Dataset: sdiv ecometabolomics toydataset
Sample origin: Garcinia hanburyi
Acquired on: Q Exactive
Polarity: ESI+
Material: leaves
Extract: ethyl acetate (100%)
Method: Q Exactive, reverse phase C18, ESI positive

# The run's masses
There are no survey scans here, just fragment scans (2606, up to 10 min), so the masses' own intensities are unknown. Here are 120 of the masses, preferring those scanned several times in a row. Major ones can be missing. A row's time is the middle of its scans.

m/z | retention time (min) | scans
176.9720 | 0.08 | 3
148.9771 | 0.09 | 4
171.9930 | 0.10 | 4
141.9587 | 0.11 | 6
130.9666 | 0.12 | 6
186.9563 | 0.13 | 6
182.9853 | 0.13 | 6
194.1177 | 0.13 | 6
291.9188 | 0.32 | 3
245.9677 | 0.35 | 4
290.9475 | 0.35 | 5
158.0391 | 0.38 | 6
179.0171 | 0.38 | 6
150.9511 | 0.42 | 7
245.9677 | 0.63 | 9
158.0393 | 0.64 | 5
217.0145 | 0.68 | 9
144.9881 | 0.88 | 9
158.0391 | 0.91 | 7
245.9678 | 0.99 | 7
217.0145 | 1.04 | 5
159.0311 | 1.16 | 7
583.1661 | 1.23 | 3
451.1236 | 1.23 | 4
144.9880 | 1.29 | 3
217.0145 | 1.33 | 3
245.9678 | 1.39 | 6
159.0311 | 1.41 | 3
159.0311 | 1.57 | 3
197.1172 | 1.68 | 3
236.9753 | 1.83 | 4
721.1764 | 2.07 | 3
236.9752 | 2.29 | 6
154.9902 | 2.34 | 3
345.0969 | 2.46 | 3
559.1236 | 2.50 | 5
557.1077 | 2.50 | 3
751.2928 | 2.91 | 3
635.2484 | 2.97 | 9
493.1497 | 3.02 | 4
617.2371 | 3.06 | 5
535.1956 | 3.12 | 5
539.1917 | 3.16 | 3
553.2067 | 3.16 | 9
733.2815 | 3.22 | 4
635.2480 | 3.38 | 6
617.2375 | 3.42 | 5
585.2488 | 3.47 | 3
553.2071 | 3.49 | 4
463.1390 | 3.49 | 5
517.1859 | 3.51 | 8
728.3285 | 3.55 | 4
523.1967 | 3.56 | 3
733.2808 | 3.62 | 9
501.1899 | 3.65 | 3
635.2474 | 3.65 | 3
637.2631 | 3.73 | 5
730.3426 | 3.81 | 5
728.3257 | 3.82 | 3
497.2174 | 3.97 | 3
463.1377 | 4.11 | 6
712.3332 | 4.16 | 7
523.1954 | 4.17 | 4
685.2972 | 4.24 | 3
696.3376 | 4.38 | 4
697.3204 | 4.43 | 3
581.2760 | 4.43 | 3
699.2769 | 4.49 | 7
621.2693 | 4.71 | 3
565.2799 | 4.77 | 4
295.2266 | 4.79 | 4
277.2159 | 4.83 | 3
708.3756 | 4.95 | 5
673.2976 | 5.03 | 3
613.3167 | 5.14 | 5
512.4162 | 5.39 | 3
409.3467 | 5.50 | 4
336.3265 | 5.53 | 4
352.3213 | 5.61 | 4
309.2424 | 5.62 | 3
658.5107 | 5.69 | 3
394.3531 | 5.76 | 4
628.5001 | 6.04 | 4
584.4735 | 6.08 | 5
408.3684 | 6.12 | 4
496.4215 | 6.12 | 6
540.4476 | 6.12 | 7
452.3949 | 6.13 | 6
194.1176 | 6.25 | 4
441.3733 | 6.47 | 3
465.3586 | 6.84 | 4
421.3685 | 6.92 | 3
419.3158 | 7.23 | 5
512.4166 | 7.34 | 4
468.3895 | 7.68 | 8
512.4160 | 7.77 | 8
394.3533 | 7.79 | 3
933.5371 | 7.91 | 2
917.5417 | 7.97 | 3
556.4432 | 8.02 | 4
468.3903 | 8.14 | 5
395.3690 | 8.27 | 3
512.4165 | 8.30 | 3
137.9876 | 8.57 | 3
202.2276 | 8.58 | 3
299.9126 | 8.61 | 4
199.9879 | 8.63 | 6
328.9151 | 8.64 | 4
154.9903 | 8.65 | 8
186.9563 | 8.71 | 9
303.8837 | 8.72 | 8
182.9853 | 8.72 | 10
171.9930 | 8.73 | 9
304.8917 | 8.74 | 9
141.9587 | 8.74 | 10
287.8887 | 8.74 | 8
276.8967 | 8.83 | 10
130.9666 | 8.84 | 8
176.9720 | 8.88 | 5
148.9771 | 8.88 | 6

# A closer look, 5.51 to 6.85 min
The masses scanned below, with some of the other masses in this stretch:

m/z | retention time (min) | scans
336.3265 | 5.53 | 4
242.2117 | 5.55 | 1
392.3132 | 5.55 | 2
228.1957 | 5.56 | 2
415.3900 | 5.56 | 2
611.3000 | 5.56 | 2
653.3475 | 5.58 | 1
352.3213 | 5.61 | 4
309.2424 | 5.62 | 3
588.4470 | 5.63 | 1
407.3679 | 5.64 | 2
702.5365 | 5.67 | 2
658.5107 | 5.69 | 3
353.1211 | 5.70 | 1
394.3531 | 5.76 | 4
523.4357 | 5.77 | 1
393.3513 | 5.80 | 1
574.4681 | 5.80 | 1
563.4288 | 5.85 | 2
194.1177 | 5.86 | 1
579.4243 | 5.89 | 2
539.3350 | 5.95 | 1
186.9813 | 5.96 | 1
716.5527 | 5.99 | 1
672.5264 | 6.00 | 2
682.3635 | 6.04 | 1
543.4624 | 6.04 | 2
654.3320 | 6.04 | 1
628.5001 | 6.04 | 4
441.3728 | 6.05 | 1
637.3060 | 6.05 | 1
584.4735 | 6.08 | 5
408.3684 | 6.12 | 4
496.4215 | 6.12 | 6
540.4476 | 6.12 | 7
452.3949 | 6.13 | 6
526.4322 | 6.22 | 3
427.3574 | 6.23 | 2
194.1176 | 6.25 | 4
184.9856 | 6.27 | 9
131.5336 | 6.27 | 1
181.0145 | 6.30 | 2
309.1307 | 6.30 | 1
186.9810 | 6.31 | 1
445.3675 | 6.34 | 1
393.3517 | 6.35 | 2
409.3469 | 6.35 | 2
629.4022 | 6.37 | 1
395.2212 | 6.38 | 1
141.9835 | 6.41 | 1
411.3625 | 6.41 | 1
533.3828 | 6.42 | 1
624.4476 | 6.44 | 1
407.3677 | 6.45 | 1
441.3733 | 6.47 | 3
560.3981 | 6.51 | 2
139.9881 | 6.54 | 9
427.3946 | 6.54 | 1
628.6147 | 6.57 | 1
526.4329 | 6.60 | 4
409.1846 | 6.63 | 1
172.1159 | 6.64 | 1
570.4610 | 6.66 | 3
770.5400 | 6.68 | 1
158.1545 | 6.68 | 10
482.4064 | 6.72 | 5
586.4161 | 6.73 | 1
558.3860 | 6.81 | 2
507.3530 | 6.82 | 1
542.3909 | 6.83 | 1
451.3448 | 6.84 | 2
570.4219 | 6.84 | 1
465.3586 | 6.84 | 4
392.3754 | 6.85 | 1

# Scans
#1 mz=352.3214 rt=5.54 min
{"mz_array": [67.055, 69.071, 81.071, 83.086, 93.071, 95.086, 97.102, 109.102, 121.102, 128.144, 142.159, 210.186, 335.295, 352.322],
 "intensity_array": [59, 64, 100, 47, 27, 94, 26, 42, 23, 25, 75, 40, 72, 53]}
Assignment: Ion formula C22H42NO2+; adduct and structure open.
Peaks:
  67.055 C5H7+
  69.071 C5H9+
  81.071 C6H9+
  83.086 C6H11+
  93.071 C7H9+
  95.086 C7H11+
  97.102 C7H13+
  109.102 C8H13+
  121.102 C9H13+
  128.144 C8H18N+
  142.159 C9H20N+
  210.186 C13H24NO+
  335.295 C22H39O2+ (loss of NH3)
  352.322 C22H42NO2+ (precursor)

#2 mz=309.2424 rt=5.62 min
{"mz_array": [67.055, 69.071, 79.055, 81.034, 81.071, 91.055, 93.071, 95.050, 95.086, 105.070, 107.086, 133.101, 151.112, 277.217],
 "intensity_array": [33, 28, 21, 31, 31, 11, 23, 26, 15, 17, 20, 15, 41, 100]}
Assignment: Ion formula C19H33O3+; adduct and structure open.
Peaks:
  67.055 C5H7+
  69.071 C5H9+
  79.055 C6H7+
  81.034 C5H5O+
  81.071 C6H9+
  91.055 C7H7+
  93.071 C7H9+
  95.050 C6H7O+
  95.086 C7H11+
  105.070 C8H9+
  107.086 C8H11+
  133.101 C10H13+
  151.112 C10H15O+
  277.217 C18H29O2+ (loss of CH4O)

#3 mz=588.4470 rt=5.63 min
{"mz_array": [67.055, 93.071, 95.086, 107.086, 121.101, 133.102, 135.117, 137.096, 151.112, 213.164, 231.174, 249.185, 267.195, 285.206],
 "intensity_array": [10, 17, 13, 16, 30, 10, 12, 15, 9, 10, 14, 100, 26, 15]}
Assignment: Ion formula probably C32H62NO8+.
Peaks:
  67.055 C5H7+
  93.071 C7H9+
  95.086 C7H11+
  107.086 C8H11+
  121.101 C9H13+
  133.102 C10H13+
  135.117 C10H15+
  137.096 C9H13O+
  151.112 C10H15O+
  213.164 C16H21+
  231.174 C16H23O+
  249.185 C16H25O2+
  267.195 C16H27O3+
  285.206 C16H29O4+

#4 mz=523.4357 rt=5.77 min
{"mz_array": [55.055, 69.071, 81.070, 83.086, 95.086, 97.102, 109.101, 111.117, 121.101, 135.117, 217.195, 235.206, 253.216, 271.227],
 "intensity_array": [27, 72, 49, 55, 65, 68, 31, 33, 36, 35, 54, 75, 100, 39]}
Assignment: Ranked ion formulas (unconfirmed): C32H59O5+, score 0.87. Under C32H59O5+: fragments: 271.227 C16H31O3+, 253.216 C16H29O2+, 235.206 C16H27O+, 217.195 C16H25+, 135.117 C10H15+, 121.101 C9H13+, 111.117 C8H15+, 109.101 C8H13+, 97.102 C7H13+, 95.086 C7H11+, 83.086 C6H11+, 81.070 C6H9+, 69.071 C5H9+, 55.055 C4H7+.

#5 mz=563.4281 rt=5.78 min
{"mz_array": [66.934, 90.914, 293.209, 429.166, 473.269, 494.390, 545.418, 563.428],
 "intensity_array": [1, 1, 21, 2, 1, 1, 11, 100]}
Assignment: Precursor loses H2O to 545.418. Ranked ion formulas (unconfirmed): C32H60NaO6+, score 0.25.

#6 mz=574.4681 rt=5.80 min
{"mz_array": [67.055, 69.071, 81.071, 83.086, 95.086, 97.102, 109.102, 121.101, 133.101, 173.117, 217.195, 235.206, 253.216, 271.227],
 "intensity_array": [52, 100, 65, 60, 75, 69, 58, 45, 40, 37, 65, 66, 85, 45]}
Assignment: Ranked ion formulas (unconfirmed): C32H64NO7+, score 0.87. Under C32H64NO7+: fragment formulas: 271.227 C16H31O3+, 253.216 C16H29O2+, 235.206 C16H27O+, 217.195 C16H25+, 133.101 C10H13+, 121.101 C9H13+, 109.102 C8H13+, 97.102 C7H13+, 95.086 C7H11+, 83.086 C6H11+, 81.071 C6H9+, 69.071 C5H9+, 67.055 C5H7+.

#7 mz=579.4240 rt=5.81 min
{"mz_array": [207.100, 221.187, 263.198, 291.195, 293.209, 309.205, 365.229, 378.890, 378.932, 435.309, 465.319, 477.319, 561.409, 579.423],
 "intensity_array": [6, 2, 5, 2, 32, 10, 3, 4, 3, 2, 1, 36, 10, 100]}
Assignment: Ion formula probably C32H60NaO7+.
Peaks:
  207.100 C10H16NaO3+
  263.198 C15H28NaO2+
  293.209 C16H30NaO3+
  309.205 C16H30NaO4+
  365.229 C19H34NaO5+
  435.309 C24H44NaO5+
  477.319 C26H46NaO6+
  579.423 C32H60NaO7+ (precursor)

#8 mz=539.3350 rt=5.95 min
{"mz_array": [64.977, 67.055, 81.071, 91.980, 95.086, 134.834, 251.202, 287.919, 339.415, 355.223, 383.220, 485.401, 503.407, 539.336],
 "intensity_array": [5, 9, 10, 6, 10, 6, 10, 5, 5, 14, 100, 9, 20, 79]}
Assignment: Ion formula probably C31H48NaO6+.
Peaks:
  67.055 C5H7+
  81.071 C6H9+
  95.086 C7H11+
  251.202 C16H27O2+
  355.223 C21H32NaO3+
  383.220 C22H32NaO4+
  539.336 C31H48NaO6+ (precursor)

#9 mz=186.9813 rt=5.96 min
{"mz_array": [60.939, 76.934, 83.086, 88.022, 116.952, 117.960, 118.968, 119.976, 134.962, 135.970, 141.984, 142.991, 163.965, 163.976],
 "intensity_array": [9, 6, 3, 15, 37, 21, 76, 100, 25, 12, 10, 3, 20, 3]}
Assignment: Reads as inorganic or metal-containing ion.

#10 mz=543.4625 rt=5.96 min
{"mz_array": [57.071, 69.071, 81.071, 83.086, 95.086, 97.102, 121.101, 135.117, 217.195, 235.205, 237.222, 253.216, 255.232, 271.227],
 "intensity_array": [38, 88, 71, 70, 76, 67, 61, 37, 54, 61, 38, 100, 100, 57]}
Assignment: C32H63O6+; most likely C32H62O6 as [M+H]+. No structure assigned. A better scan would help confirm this.
Peaks:
  57.071 C4H9+
  69.071 C5H9+
  81.071 C6H9+
  83.086 C6H11+
  95.086 C7H11+
  97.102 C7H13+
  121.101 C9H13+
  135.117 C10H15+
  217.195 C16H25+
  235.205 C16H27O+
  237.222 C16H29O+
  253.216 C16H29O2+
  255.232 C16H31O2+
  271.227 C16H31O3+

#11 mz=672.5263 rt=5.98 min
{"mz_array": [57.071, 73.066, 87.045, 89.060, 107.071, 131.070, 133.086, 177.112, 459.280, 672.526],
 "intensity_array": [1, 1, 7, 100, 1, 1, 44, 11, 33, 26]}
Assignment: C34H74NO11+; most likely C34H70O11 as [M+NH4]+. No structure assigned.
Peaks:
  87.045 C4H7O2+
  89.060 C4H9O2+
  133.086 C6H13O3+
  177.112 C8H17O4+
  459.280 C20H43O11+
  672.526 C34H74NO11+ (precursor)
Candidates for C34H70O11 [M+NH4]+, with the chance of each:
  CCCCCCCCCCCCCCOCCOCCOCCOCCOCCOCCOCCOCCOCCOCCO 0.28
  CCCCCCCCCCCCC(C)OCCOCCOCCOCCOCCOCCOCCOCCOCCOCCO (in silico) 0.05
  something else 0.67

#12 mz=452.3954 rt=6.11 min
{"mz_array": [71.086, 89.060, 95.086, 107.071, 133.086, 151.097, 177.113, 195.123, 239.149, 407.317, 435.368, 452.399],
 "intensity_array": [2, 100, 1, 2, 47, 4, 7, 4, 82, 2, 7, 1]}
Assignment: Likely CCCCCCCCCCCCCCOCCOCCOCCOCCOCCO or a close isomer (C24H50O6, [M+NH4]+). Class: Organooxygen compounds.
Peaks:
  195.123 C8H19O5+
  239.149 C10H23O6+
  435.368 C24H51O6+ (loss of NH3)
  452.399 C24H54NO6+ (precursor)

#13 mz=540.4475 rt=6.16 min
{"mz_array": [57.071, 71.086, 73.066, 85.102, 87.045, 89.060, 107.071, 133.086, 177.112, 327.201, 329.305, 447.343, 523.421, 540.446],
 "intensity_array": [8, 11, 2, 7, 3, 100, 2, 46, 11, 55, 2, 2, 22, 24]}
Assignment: [M+NH4]+ of C28H58O8; a weak lead is CCCCCCCCCCCCCCOCCOCCOCCOCCOCCOCCOCCO or something close to it. Class: Organooxygen compounds.
Peaks:
  57.071 C4H9+
  71.086 C5H11+
  85.102 C6H13+
  327.201 C14H31O8+
  523.421 C28H59O8+ (loss of NH3)
  540.446 C28H62NO8+ (precursor)

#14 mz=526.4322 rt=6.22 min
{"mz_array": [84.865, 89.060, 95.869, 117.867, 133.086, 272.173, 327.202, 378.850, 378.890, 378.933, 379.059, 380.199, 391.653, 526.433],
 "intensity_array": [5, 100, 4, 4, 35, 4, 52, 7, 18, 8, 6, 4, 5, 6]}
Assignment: C27H60NO8+; most likely C27H56O8 as [M+NH4]+. No structure assigned. A better scan would help confirm this.
Peaks:
  327.202 C14H31O8+
  526.433 C27H60NO8+ (precursor)
Candidates for C27H56O8 [M+NH4]+, with the chance of each:
  CCCCCCCCCCCCCOCCOCCOCCOCCOCCOCCOCCO 0.17
  CCCCCCCCCCCC(C)OCCOCCOCCOCCOCCOCCOCCO (in silico) 0.09
  something else 0.74

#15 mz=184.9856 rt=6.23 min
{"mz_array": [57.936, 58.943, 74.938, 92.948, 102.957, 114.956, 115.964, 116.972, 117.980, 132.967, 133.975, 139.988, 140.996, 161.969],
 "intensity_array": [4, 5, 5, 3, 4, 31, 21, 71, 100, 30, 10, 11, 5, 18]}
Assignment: Reads as inorganic or metal-containing ion.

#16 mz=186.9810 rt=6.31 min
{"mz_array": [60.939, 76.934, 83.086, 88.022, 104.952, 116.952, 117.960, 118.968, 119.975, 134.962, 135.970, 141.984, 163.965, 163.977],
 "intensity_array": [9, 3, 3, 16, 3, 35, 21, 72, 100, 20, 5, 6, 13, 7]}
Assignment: Reads as inorganic or metal-containing ion.

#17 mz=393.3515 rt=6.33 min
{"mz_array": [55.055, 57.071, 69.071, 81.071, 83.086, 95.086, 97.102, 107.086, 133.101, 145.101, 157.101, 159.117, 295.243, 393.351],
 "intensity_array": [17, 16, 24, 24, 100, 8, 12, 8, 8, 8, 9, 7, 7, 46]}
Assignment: Ion formula probably C29H45+.
Peaks:
  55.055 C4H7+
  57.071 C4H9+
  69.071 C5H9+
  81.071 C6H9+
  83.086 C6H11+
  95.086 C7H11+
  97.102 C7H13+
  107.086 C8H11+
  133.101 C10H13+
  145.101 C11H13+
  157.101 C12H13+
  159.117 C12H15+
  295.243 C22H31+ (loss of C7H14)
  393.351 C29H45+ (precursor)
Candidates, with the chance of each:
  7alpha-Hydroxystigmasterol, CCC(C=CC(C)C1CCC2C3C(O)C=C4CC(O)CCC4(C)C3CCC12C)C(C)C as [M+H-2H2O]+ 0.08
  CCC(C=CC(C)C1CCC2C3C=CC4=CC=CCC4(C)C3CCC12C)C(C)C as [M+H]+ 0.05
  CCC(C=CC(C)C1CCC2C3CC=C4CC(O)CC(O)C4(C)C3CCC12C)C(C)C as [M+H-2H2O]+ 0.05
  something else 0.82

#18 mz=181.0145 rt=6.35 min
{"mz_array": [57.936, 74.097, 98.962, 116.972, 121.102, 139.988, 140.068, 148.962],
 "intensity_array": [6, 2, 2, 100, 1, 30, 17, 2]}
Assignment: Reads as inorganic or metal-containing ion.

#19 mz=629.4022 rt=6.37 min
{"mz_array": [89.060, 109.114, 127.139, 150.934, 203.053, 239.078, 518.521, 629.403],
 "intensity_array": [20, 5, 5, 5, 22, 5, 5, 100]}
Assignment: Ion formula probably C35H58NaO8+.
Peaks:
  203.053 C6H12NaO6+
  239.078 C8H15O8+
  629.403 C35H58NaO8+ (precursor)
Candidates for C35H58O8 [M+Na]+, with the chance of each:
  CCC(C=CC(C)C1CCC2C3=CC(O)C4(O)CC(OC5OC(CO)C(O)C(O)C5O)CCC4(C)C3CCC21C)C(C)C 0.09
  CC(C)=CCCC1(OC2OC(CO)C(O)C(O)C2O)OC2CC3C4(C)CCC(O)C(C)(C)C4CCC3(C)C3(C)CCC1C23 0.03
  something else 0.88

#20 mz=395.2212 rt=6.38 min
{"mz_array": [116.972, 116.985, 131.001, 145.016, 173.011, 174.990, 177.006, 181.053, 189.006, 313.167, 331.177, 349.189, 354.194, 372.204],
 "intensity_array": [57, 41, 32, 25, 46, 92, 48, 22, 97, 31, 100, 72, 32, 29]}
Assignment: Not annotated.

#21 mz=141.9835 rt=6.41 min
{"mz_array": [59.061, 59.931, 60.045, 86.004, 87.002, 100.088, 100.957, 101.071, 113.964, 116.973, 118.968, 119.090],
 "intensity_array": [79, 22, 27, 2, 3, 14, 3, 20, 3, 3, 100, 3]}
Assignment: Reads as inorganic or metal-containing ion. A better scan would help confirm this.

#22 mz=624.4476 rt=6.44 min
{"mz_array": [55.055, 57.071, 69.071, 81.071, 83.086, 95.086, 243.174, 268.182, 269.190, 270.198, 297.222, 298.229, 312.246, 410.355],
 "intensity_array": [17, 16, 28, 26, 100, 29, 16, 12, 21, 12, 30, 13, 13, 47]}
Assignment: Ion formula probably C35H62NO8+.
Peaks:
  55.055 C4H7+
  57.071 C4H9+
  69.071 C5H9+
  81.071 C6H9+
  83.086 C6H11+
  95.086 C7H11+
  243.174 C17H23O+
  268.182 C19H24O+•
  269.190 C19H25O+
  270.198 C19H26O+•
  297.222 C21H29O+
  298.229 C21H30O+•
  312.246 C22H32O+•
  410.355 C29H46O+•

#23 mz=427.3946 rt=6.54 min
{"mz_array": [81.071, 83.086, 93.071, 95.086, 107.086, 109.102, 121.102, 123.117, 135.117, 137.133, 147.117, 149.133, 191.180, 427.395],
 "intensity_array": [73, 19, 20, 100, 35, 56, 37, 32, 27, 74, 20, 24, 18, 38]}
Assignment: C30H51O+; most likely C30H50O as [M+H]+. No structure assigned. Class: Prenol lipids.
Peaks:
  81.071 C6H9+
  83.086 C6H11+
  93.071 C7H9+
  95.086 C7H11+
  107.086 C8H11+
  109.102 C8H13+
  121.102 C9H13+
  123.117 C9H15+
  135.117 C10H15+
  137.133 C10H17+
  147.117 C11H15+
  149.133 C11H17+
  191.180 C14H23+
  427.395 C30H51O+ (precursor)
Candidates for C30H50O [M+H]+, with the chance of each:
  Friedelin, CC1C(=O)CCC2C1(C)CCC1C2(C)CCC2(C)C3CC(C)(C)CCC3(C)CCC12C 0.29
  Germanicol, CC1(C)C=C2C3CCC4C5(C)CCC(O)C(C)(C)C5CCC4(C)C3(C)CCC2(C)CC1 0.08
  CC1C(=O)CCC2C1(C)CCC1(C)C3(C)CCC4(C)CCC(C)(C)CC4C3CCC21C 0.05
  CC1CC(C)(C)CC2C1CCC1(C)C3CCC4(C)C(C)C(=O)CCC4C3(C)CCC21C 0.03
  something else 0.55

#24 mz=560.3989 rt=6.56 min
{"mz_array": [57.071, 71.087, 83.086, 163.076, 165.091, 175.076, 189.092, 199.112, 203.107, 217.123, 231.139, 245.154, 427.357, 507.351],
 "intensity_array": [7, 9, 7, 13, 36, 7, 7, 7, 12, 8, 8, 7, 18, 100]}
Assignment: Low-mass fragments fit 83.086 C6H11+, 71.087 C5H11+, 57.071 C4H9+. Ranked ion formulas (unconfirmed): C30H58NO6S+, score 0.08.

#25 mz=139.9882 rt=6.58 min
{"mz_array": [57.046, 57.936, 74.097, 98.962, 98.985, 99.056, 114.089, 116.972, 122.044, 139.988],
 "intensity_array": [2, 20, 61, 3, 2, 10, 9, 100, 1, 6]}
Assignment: Not annotated.

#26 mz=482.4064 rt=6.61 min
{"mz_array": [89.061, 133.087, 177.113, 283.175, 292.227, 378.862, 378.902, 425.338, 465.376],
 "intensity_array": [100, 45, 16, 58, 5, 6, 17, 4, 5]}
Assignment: C25H56NO7+; most likely C25H52O7 as [M+NH4]+. No structure assigned.
Peaks:
  283.175 C12H27O7+
Candidates for C25H52O7 [M+NH4]+, with the chance of each:
  CCCCCCCCCCCCCOCCOCCOCCOCCOCCOCCO 0.28
  CCCCCCCCCCCC(C)OCCOCCOCCOCCOCCOCCO (in silico) 0.06
  something else 0.66

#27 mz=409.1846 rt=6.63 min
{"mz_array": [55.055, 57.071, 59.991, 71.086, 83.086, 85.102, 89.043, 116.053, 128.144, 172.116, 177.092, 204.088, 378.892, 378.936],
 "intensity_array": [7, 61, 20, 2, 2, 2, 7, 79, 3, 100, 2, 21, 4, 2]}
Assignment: Low-mass fragments fit 57.071 C4H9+, 55.055 C4H7+.

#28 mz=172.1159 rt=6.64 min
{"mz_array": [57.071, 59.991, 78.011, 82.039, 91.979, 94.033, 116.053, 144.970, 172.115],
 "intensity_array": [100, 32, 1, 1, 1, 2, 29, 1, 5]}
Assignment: C9H18NS+; most likely C9H17NS as [M+H]+. No structure assigned. A better scan would help confirm this.
Peaks:
  57.071 C4H9+
  59.991 CH2NS+
  116.053 C5H10NS+ (loss of C4H8)
  172.115 C9H18NS+ (precursor)
Candidates for C9H17NS [M+H]+, with the chance of each:
  1-isothiocyanato-2,4,4-trimethylpentane, CC(CN=C=S)CC(C)(C)C 0.14
  CC(C)CCCCCN=C=S (in silico) 0.06
  1-isothiocyanatooctane, CCCCCCCCN=C=S 0.04
  something else 0.76

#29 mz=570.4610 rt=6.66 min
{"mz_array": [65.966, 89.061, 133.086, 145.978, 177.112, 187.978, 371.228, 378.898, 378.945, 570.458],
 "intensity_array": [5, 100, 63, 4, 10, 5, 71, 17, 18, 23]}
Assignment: C29H64NO9+; most likely C29H60O9 as [M+NH4]+. No structure assigned.
Peaks:
  89.061 C4H9O2+
  133.086 C6H13O3+
  177.112 C8H17O4+
  371.228 C16H35O9+
  570.458 C29H64NO9+ (precursor)
Candidates for C29H60O9 [M+NH4]+, with the chance of each:
  CCCCCCCCCCCC(C)OCCOCCOCCOCCOCCOCCOCCOCCO 0.26
  CCCCCCCCCCCCCOCCOCCOCCOCCOCCOCCOCCOCCO 0.14
  CCCCCCCCCCC(CC)OCCOCCOCCOCCOCCOCCOCCOCCO (in silico) 0.04
  CCCCCCC(CCCCCC)OCCOCCOCCOCCOCCOCCOCCOCCO (in silico) 0.03
  something else 0.53

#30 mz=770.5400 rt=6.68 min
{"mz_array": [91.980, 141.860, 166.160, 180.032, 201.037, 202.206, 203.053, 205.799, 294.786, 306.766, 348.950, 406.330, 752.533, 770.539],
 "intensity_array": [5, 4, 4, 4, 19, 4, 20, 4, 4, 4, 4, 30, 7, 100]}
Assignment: Precursor loses H2O to 752.533. Low-mass fragments fit 166.160 C11H20N+.

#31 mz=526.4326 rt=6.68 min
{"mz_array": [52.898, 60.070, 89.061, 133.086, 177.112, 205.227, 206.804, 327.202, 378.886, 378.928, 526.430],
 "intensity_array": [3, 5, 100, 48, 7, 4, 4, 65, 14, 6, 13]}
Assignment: C27H60NO8+; most likely C27H56O8 as [M+NH4]+. No structure assigned.
Peaks:
  327.202 C14H31O8+
  526.430 C27H60NO8+ (precursor)
Candidates for C27H56O8 [M+NH4]+, with the chance of each:
  CCCCCCCCCCCCCOCCOCCOCCOCCOCCOCCOCCO 0.19
  CCCCCCCCCCCC(C)OCCOCCOCCOCCOCCOCCOCCO (in silico) 0.10
  something else 0.71

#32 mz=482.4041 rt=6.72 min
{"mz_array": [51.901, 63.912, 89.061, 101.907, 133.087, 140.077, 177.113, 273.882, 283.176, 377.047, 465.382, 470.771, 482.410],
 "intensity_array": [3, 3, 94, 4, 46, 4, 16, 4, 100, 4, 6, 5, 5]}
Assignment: C25H56NO7+; most likely C25H52O7 as [M+NH4]+. No structure assigned.
Peaks:
  283.176 C12H27O7+
  465.382 C25H53O7+ (loss of NH3)
  482.410 C25H56NO7+ (precursor)
Candidates for C25H52O7 [M+NH4]+, with the chance of each:
  CCCCCCCCCCCCCOCCOCCOCCOCCOCCOCCO 0.28
  CCCCCCCCCCCC(C)OCCOCCOCCOCCOCCOCCO (in silico) 0.06
  something else 0.66

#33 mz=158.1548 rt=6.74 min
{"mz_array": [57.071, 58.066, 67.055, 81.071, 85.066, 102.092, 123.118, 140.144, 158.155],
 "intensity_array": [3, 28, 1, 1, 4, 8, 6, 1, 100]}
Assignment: Precursor loses H2O + NH3 to 123.118, C4H8 to 102.092. Low-mass fragments fit 102.092 C5H12NO+.

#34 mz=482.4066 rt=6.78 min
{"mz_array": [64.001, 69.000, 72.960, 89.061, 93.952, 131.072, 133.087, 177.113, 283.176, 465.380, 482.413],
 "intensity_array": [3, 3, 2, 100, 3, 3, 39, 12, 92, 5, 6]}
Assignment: C25H56NO7+; most likely C25H52O7 as [M+NH4]+. No structure assigned. Class: Organooxygen compounds.
Peaks:
  283.176 C12H27O7+
  465.380 C25H53O7+ (loss of NH3)
Candidates for C25H52O7 [M+NH4]+, with the chance of each:
  CCCCCCCCCCCCCOCCOCCOCCOCCOCCOCCO 0.28
  CCCCCCCCCCCC(C)OCCOCCOCCOCCOCCOCCO (in silico) 0.06
  something else 0.66

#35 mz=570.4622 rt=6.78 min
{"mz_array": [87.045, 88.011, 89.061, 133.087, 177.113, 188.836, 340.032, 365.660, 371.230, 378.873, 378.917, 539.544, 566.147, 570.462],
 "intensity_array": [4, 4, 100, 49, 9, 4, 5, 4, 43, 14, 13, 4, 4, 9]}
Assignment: C29H64NO9+; most likely C29H60O9 as [M+NH4]+. No structure assigned.
Peaks:
  89.061 C4H9O2+
  133.087 C6H13O3+
  177.113 C8H17O4+
  371.230 C16H35O9+
  570.462 C29H64NO9+ (precursor)
Candidates for C29H60O9 [M+NH4]+, with the chance of each:
  CCCCCCCCCCCC(C)OCCOCCOCCOCCOCCOCCOCCOCCO 0.26
  CCCCCCCCCCCCCOCCOCCOCCOCCOCCOCCOCCOCCO 0.14
  CCCCCCCCCCC(CC)OCCOCCOCCOCCOCCOCCOCCOCCO (in silico) 0.04
  CCCCCCC(CCCCCC)OCCOCCOCCOCCOCCOCCOCCOCCO (in silico) 0.03
  something else 0.53

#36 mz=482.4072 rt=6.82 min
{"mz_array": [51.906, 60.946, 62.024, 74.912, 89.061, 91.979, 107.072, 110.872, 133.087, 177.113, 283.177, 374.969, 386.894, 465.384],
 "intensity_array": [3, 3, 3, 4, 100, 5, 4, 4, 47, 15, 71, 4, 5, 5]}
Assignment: C25H56NO7+; most likely C25H52O7 as [M+NH4]+. No structure assigned.
Peaks:
  283.177 C12H27O7+
Candidates for C25H52O7 [M+NH4]+, with the chance of each:
  CCCCCCCCCCCCCOCCOCCOCCOCCOCCOCCO 0.50
  something else 0.50

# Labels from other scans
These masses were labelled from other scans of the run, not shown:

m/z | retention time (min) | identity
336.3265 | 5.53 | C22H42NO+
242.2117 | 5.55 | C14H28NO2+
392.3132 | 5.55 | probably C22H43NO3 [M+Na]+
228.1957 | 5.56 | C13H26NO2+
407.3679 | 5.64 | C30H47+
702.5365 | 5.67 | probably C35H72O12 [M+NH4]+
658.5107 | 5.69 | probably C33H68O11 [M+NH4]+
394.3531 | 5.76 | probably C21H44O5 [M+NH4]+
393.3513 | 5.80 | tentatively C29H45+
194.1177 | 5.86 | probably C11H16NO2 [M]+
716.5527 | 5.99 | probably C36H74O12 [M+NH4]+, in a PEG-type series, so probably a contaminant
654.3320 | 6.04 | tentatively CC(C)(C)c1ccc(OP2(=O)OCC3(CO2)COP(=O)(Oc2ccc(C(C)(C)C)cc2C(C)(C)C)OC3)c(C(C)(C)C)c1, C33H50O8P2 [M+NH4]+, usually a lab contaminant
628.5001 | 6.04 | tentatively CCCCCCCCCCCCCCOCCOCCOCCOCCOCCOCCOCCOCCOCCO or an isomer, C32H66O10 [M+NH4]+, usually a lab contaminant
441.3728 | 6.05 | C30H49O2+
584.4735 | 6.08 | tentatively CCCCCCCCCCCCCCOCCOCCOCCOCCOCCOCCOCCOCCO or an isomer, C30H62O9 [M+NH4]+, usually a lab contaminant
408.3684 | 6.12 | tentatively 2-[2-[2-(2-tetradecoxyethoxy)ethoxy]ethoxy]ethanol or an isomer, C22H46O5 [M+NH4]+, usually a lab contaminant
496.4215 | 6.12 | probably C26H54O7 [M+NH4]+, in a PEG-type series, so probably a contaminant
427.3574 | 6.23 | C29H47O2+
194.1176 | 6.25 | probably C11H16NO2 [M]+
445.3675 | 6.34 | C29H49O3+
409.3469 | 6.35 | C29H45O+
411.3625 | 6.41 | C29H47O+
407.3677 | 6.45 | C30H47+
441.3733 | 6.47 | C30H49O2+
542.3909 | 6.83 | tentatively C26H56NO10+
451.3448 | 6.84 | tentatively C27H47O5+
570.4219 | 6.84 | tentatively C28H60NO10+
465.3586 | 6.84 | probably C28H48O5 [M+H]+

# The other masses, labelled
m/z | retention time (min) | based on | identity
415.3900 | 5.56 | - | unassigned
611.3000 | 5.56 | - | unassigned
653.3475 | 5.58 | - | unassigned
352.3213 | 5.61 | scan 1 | C22H42NO2+
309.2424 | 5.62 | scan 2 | C19H33O3+
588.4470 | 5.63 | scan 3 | tentatively C32H62NO8+
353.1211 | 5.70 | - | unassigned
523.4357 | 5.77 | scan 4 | unassigned
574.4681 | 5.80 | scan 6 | unassigned
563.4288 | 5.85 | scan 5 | unassigned
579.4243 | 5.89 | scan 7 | tentatively C32H60NaO7+
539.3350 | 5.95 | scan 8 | tentatively C31H48NaO6+
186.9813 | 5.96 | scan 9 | probably an inorganic or metal-containing ion
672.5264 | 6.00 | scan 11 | probably C34H70O11 [M+NH4]+, in a PEG-type series, so probably a contaminant
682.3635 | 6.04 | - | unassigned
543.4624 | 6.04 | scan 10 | probably C32H62O6 [M+H]+
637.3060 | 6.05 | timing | probably [M+H]+ of the molecule that gives 654.3320 (C33H50O8P2), usually a lab contaminant
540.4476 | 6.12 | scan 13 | tentatively CCCCCCCCCCCCCCOCCOCCOCCOCCOCCOCCOCCO or an isomer, C28H58O8 [M+NH4]+, usually a lab contaminant
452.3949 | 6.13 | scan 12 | likely CCCCCCCCCCCCCCOCCOCCOCCOCCOCCO or an isomer, C24H50O6 [M+NH4]+, usually a lab contaminant
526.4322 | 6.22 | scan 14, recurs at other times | probably C27H56O8 [M+NH4]+ (perhaps background, or a peak's tail)
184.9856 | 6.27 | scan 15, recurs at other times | probably an inorganic or metal-containing ion (perhaps background, or a peak's tail)
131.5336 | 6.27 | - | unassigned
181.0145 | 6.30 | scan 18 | probably an inorganic or metal-containing ion
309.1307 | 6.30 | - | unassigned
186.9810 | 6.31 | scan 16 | probably an inorganic or metal-containing ion
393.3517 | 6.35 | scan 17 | tentatively C29H45+
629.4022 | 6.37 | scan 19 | tentatively C35H58NaO8+
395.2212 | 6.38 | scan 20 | unassigned
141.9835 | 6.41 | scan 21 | probably an inorganic or metal-containing ion
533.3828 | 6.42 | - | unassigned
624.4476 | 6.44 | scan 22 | tentatively C35H62NO8+
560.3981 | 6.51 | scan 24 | unassigned
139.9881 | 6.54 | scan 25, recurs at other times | unassigned (perhaps background, or a peak's tail)
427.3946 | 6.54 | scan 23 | probably C30H50O [M+H]+
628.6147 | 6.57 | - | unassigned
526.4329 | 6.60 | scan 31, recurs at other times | probably C27H56O8 [M+NH4]+ (perhaps background, or a peak's tail)
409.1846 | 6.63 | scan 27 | unassigned
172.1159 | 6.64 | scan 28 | probably C9H17NS [M+H]+
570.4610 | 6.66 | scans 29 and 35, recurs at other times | probably C29H60O9 [M+NH4]+ (perhaps background, or a peak's tail)
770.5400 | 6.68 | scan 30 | unassigned
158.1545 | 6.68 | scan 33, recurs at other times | unassigned (perhaps background, or a peak's tail)
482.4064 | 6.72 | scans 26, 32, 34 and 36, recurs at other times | probably C25H52O7 [M+NH4]+ (perhaps background, or a peak's tail)
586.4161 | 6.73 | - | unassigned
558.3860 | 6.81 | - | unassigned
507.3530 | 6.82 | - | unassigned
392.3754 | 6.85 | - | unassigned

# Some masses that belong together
- At 6.04 min, 2 masses probably come from one molecule, tentatively CC(C)(C)c1ccc(OP2(=O)OCC3(CO2)COP(=O)(Oc2ccc(C(C)(C)C)cc2C(C)(C)C)OC3)c(C(C)(C)C)c1 (C33H50O8P2), usually a lab contaminant: 654.3320 [M+NH4]+ and 637.3060 [M+H]+.